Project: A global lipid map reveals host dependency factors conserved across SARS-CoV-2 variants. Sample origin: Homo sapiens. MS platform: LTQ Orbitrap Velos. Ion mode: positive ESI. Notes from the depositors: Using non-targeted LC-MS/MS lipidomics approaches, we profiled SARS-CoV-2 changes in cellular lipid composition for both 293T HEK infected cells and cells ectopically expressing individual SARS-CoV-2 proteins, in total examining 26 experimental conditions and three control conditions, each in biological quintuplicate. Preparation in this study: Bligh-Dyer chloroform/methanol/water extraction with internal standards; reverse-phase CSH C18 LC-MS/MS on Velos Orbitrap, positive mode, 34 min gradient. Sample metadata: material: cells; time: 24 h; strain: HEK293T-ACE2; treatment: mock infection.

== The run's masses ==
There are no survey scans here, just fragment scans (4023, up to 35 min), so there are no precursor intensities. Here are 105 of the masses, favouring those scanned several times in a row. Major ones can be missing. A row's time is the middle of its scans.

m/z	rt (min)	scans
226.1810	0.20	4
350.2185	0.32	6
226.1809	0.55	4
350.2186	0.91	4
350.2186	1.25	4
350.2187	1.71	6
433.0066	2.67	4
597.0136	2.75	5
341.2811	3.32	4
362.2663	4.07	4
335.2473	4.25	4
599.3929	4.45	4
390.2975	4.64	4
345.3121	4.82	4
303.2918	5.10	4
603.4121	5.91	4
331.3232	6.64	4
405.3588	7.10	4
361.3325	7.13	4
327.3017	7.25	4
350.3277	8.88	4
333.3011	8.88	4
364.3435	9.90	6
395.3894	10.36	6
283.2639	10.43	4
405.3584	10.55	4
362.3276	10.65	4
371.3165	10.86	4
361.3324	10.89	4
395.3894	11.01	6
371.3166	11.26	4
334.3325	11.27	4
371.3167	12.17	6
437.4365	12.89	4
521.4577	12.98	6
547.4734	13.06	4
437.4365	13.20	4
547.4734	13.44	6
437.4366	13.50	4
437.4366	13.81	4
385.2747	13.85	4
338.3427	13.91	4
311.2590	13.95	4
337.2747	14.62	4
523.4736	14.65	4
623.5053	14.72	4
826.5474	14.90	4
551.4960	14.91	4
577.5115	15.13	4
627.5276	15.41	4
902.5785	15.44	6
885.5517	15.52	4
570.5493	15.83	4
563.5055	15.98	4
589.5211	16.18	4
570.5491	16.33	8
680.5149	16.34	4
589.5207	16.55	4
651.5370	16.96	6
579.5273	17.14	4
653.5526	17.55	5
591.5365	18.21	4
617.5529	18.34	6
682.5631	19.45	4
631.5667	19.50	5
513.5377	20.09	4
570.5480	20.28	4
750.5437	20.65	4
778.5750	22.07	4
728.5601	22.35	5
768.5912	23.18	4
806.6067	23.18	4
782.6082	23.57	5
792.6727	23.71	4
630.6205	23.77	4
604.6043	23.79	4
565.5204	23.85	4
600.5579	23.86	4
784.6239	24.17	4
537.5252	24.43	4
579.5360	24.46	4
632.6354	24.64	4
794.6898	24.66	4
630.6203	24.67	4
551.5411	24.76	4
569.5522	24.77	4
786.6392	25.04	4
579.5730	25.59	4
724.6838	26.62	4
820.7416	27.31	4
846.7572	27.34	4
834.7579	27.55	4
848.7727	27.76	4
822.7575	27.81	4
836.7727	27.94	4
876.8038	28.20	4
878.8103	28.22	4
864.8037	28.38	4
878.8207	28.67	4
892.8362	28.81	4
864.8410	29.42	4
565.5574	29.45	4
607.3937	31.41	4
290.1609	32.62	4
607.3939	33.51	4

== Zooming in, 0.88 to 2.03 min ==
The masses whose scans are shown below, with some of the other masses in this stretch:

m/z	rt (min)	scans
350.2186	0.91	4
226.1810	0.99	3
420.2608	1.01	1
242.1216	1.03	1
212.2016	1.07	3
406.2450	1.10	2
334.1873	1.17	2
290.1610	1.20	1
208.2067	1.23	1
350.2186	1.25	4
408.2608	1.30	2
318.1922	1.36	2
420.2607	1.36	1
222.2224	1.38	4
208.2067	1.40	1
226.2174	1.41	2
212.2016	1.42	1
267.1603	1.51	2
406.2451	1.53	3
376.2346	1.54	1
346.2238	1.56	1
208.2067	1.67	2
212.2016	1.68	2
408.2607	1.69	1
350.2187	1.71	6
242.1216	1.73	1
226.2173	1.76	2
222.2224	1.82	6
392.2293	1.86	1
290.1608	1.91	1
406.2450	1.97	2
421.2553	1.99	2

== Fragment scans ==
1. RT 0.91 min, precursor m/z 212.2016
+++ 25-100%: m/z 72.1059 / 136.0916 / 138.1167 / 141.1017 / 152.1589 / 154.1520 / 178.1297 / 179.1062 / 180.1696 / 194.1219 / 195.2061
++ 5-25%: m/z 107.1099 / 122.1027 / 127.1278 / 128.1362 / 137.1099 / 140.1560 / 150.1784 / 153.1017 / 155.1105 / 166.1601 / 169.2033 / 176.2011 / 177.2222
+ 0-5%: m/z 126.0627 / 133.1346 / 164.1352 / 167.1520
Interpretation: Best ion formula, uncertain: C13H26NO+. Much of the strong signal is not assigned to this ion.

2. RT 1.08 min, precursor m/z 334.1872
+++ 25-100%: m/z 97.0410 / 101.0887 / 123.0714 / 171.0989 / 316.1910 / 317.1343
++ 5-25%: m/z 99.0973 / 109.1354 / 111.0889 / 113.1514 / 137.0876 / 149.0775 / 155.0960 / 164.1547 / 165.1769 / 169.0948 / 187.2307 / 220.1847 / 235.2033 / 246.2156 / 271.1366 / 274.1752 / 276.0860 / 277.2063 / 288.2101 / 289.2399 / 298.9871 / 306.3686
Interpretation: Small ions: 97.0410 C4H5N2O+. No confident formula. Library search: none.

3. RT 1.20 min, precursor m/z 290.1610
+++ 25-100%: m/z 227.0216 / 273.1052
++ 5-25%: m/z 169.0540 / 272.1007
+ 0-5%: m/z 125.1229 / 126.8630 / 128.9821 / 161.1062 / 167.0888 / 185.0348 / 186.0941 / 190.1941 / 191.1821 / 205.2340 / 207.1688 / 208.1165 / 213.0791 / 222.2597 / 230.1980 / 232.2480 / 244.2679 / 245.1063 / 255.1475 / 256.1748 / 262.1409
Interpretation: Ion formula C13H24NO6+; adduct and structure open. A better scan would help confirm this. Much of the strong signal is not assigned to this ion.

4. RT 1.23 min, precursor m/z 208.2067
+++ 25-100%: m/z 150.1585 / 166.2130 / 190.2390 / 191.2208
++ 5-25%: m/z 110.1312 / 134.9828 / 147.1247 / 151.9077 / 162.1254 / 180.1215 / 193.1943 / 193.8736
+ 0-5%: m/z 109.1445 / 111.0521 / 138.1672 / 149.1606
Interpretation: Best ion formula, uncertain: C14H26N+. A better scan would help confirm this. Much of the strong signal is not assigned to this ion.

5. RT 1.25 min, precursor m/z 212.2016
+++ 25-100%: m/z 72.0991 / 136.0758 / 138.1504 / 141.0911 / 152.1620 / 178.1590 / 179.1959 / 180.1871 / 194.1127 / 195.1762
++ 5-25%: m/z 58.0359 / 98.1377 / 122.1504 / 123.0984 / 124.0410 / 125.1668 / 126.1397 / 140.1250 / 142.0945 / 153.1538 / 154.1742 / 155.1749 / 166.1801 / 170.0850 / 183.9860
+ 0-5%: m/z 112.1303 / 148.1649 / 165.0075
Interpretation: Best ion formula, uncertain: C13H26NO+. Much of the strong signal is not assigned to this ion.

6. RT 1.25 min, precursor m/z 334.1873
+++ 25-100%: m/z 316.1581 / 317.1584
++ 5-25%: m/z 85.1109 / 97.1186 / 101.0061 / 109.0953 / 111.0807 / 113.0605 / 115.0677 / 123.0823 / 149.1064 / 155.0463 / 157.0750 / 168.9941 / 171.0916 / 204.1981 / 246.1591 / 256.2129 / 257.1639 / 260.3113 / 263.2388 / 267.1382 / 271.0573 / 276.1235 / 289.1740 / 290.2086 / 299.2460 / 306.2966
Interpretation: Small ions: 171.0916 C11H11N2+, 113.0605 C6H9O2+. No confident formula. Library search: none.

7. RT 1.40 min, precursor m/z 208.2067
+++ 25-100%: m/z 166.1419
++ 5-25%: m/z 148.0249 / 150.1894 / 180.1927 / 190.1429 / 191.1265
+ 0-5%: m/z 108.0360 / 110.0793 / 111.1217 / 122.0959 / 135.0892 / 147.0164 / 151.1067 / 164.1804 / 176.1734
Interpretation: Best ion formula, uncertain: C14H26N+. A better scan would help confirm this. Much of the strong signal is not assigned to this ion.

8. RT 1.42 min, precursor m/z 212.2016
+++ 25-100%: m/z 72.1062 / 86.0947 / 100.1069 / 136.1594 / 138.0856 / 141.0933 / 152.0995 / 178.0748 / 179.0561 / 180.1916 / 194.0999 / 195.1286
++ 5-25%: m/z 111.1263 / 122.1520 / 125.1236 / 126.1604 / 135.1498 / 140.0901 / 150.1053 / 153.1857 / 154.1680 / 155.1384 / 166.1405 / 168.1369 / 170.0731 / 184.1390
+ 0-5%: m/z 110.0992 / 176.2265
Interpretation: Best ion formula, uncertain: C13H26NO+. Much of the strong signal is not assigned to this ion.

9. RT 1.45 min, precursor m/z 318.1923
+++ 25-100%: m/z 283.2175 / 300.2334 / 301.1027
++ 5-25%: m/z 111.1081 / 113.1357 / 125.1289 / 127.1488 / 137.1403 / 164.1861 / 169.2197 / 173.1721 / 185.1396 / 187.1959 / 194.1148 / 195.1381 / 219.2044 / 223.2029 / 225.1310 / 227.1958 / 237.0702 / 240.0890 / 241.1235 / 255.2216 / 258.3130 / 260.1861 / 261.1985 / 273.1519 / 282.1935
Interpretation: Small ions: 127.1488 C9H19+. No confident formula. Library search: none.

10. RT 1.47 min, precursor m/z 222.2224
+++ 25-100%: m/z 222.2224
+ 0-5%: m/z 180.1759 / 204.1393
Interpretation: Best ion formula, uncertain: C15H28N+.

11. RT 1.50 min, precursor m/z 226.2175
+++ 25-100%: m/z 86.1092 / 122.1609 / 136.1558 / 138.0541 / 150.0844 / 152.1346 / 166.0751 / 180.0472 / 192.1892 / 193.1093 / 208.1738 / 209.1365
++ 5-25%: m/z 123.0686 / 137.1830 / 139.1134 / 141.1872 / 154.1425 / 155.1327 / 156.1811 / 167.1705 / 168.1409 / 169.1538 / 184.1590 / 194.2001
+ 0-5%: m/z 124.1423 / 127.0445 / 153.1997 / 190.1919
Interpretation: Best ion formula, uncertain: C14H28NO+. Much of the strong signal is not assigned to this ion.

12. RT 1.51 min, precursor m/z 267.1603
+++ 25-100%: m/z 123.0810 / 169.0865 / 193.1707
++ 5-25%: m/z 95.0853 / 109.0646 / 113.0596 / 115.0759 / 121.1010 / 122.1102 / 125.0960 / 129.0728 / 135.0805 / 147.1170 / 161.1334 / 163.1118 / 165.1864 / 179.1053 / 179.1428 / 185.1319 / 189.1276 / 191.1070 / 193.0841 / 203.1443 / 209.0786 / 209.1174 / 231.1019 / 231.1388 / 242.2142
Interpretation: Ion C15H23O4+, likely [M+H]+ of C15H22O4; structure open. Estimated probability 0.84.
Peak formulas, by exact mass: 231.1388 C15H19O2+ (2 H2O lost); 209.1174 C12H17O3+ (C3H6O lost); 203.1443 C14H19O+ (CH2O2 + H2O lost); 191.1070 C12H15O2+ (C3H8O2 lost); 189.1276 C13H17O+ (C2H6O3 lost); 179.1428 C12H19O+ (C3H4O3 lost); 169.0865 C9H13O3+ (C6H10O lost); 163.1118 C11H15O+; 161.1334 C12H17+; 147.1170 C11H15+; 135.0805 C9H11O+; 125.0960 C8H13O+; 123.0810 C8H11O+; 121.1010 C9H13+; 115.0759 C6H11O2+; 113.0596 C6H9O2+; 109.0646 C7H9O+; 95.0853 C7H11+

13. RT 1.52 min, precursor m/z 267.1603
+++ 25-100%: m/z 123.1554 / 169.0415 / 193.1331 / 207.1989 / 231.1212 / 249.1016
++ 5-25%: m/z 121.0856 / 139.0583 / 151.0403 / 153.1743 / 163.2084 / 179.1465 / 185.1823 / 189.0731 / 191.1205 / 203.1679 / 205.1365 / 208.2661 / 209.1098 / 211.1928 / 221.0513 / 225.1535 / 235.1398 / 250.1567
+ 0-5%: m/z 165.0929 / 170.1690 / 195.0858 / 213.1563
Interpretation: Ion formula C15H23O4+; adduct and structure open. A better scan would help confirm this. Much of the strong signal is not assigned to this ion.

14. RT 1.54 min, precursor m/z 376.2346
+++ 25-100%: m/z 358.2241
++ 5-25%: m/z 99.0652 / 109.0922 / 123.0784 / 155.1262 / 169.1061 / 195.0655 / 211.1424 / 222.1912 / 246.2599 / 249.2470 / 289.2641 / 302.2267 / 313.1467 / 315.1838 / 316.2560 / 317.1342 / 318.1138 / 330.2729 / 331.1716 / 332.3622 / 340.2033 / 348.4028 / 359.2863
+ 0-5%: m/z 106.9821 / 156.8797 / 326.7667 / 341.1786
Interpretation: Losses from the precursor: H2O to 358.2241. Candidate ion formulas, none certain: C18H34NO7+ 0.20. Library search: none.

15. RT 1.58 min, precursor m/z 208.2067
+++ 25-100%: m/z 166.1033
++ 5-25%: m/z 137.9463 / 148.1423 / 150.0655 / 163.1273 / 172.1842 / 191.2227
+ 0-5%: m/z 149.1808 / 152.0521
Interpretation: Best ion formula, uncertain: C14H26N+. Much of the strong signal is not assigned to this ion.

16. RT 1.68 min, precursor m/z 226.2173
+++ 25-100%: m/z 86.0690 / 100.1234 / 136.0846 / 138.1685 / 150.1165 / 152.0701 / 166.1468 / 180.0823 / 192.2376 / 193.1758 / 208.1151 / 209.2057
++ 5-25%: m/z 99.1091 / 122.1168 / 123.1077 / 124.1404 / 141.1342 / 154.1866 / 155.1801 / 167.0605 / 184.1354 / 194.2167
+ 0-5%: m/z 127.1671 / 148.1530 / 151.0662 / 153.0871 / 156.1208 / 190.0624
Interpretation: Best ion formula, uncertain: C14H28NO+. Much of the strong signal is not assigned to this ion.

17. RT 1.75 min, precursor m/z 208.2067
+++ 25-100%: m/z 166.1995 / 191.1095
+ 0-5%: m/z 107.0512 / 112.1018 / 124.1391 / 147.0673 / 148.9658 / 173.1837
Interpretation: Best ion formula, uncertain: C14H26N+. Much of the strong signal is not assigned to this ion.

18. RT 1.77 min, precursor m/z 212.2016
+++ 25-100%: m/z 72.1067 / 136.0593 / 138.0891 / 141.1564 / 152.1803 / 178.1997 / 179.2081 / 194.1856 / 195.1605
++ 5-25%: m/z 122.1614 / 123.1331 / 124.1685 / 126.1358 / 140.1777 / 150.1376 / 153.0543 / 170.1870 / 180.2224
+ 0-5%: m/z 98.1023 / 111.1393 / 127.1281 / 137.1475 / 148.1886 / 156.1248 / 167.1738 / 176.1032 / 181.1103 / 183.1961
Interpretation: Best ion formula, uncertain: C13H26NO+. Much of the strong signal is not assigned to this ion.

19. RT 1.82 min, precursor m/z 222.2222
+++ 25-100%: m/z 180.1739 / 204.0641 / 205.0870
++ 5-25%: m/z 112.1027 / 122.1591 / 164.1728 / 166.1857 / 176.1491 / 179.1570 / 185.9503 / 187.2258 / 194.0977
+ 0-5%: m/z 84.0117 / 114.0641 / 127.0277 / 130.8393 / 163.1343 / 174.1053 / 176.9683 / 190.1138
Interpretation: Best ion formula, uncertain: C15H28N+. Much of the strong signal is not assigned to this ion.

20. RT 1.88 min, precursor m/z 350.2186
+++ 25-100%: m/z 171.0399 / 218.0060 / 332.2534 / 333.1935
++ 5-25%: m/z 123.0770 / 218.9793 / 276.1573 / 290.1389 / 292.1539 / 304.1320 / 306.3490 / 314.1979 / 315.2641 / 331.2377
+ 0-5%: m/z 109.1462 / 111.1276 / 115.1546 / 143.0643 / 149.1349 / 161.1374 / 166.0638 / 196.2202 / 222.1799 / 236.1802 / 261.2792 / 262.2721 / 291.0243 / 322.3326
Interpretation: Losses from the precursor: NH3 to 333.1935. No confident formula. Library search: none.

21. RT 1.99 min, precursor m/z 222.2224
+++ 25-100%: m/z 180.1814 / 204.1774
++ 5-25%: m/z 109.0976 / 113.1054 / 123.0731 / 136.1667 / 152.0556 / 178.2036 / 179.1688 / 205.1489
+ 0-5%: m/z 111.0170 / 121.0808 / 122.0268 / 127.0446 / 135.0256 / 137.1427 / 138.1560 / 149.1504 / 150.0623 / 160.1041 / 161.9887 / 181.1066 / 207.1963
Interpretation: Best ion formula, uncertain: C15H28N+. Much of the strong signal is not assigned to this ion.

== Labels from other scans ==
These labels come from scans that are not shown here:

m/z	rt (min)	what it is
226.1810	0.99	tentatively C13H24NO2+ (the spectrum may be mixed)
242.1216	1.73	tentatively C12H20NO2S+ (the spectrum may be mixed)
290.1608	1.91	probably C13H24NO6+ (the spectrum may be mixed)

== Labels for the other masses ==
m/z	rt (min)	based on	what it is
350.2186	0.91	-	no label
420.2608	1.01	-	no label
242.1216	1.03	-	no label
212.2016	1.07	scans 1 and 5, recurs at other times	tentatively C13H26NO+ (the spectrum may be mixed) (perhaps background, or a peak's tail)
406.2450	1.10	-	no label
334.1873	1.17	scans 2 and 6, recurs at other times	no label (perhaps background, or a peak's tail)
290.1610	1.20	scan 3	probably C13H24NO6+ (the spectrum may be mixed)
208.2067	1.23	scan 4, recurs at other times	tentatively C14H26N+ (the spectrum may be mixed) (perhaps background, or a peak's tail)
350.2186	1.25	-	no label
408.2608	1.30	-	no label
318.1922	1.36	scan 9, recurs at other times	no label (perhaps background, or a peak's tail)
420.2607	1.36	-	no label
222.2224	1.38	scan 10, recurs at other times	tentatively C15H28N+ (perhaps background, or a peak's tail)
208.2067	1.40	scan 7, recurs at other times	tentatively C14H26N+ (the spectrum may be mixed) (perhaps background, or a peak's tail)
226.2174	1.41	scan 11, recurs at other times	tentatively C14H28NO+ (the spectrum may be mixed) (perhaps background, or a peak's tail)
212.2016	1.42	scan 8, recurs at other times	tentatively C13H26NO+ (the spectrum may be mixed) (perhaps background, or a peak's tail)
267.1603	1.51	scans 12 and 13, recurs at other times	probably C15H22O4 [M+H]+ (perhaps background, or a peak's tail)
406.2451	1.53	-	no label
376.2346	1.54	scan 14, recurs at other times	no label (perhaps background, or a peak's tail)
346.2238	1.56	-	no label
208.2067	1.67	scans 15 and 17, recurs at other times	tentatively C14H26N+ (the spectrum may be mixed) (perhaps background, or a peak's tail)
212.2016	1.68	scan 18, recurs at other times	tentatively C13H26NO+ (the spectrum may be mixed) (perhaps background, or a peak's tail)
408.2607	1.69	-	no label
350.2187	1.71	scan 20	no label
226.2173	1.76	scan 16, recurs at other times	tentatively C14H28NO+ (the spectrum may be mixed) (perhaps background, or a peak's tail)
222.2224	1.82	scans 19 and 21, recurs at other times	tentatively C15H28N+ (the spectrum may be mixed) (perhaps background, or a peak's tail)
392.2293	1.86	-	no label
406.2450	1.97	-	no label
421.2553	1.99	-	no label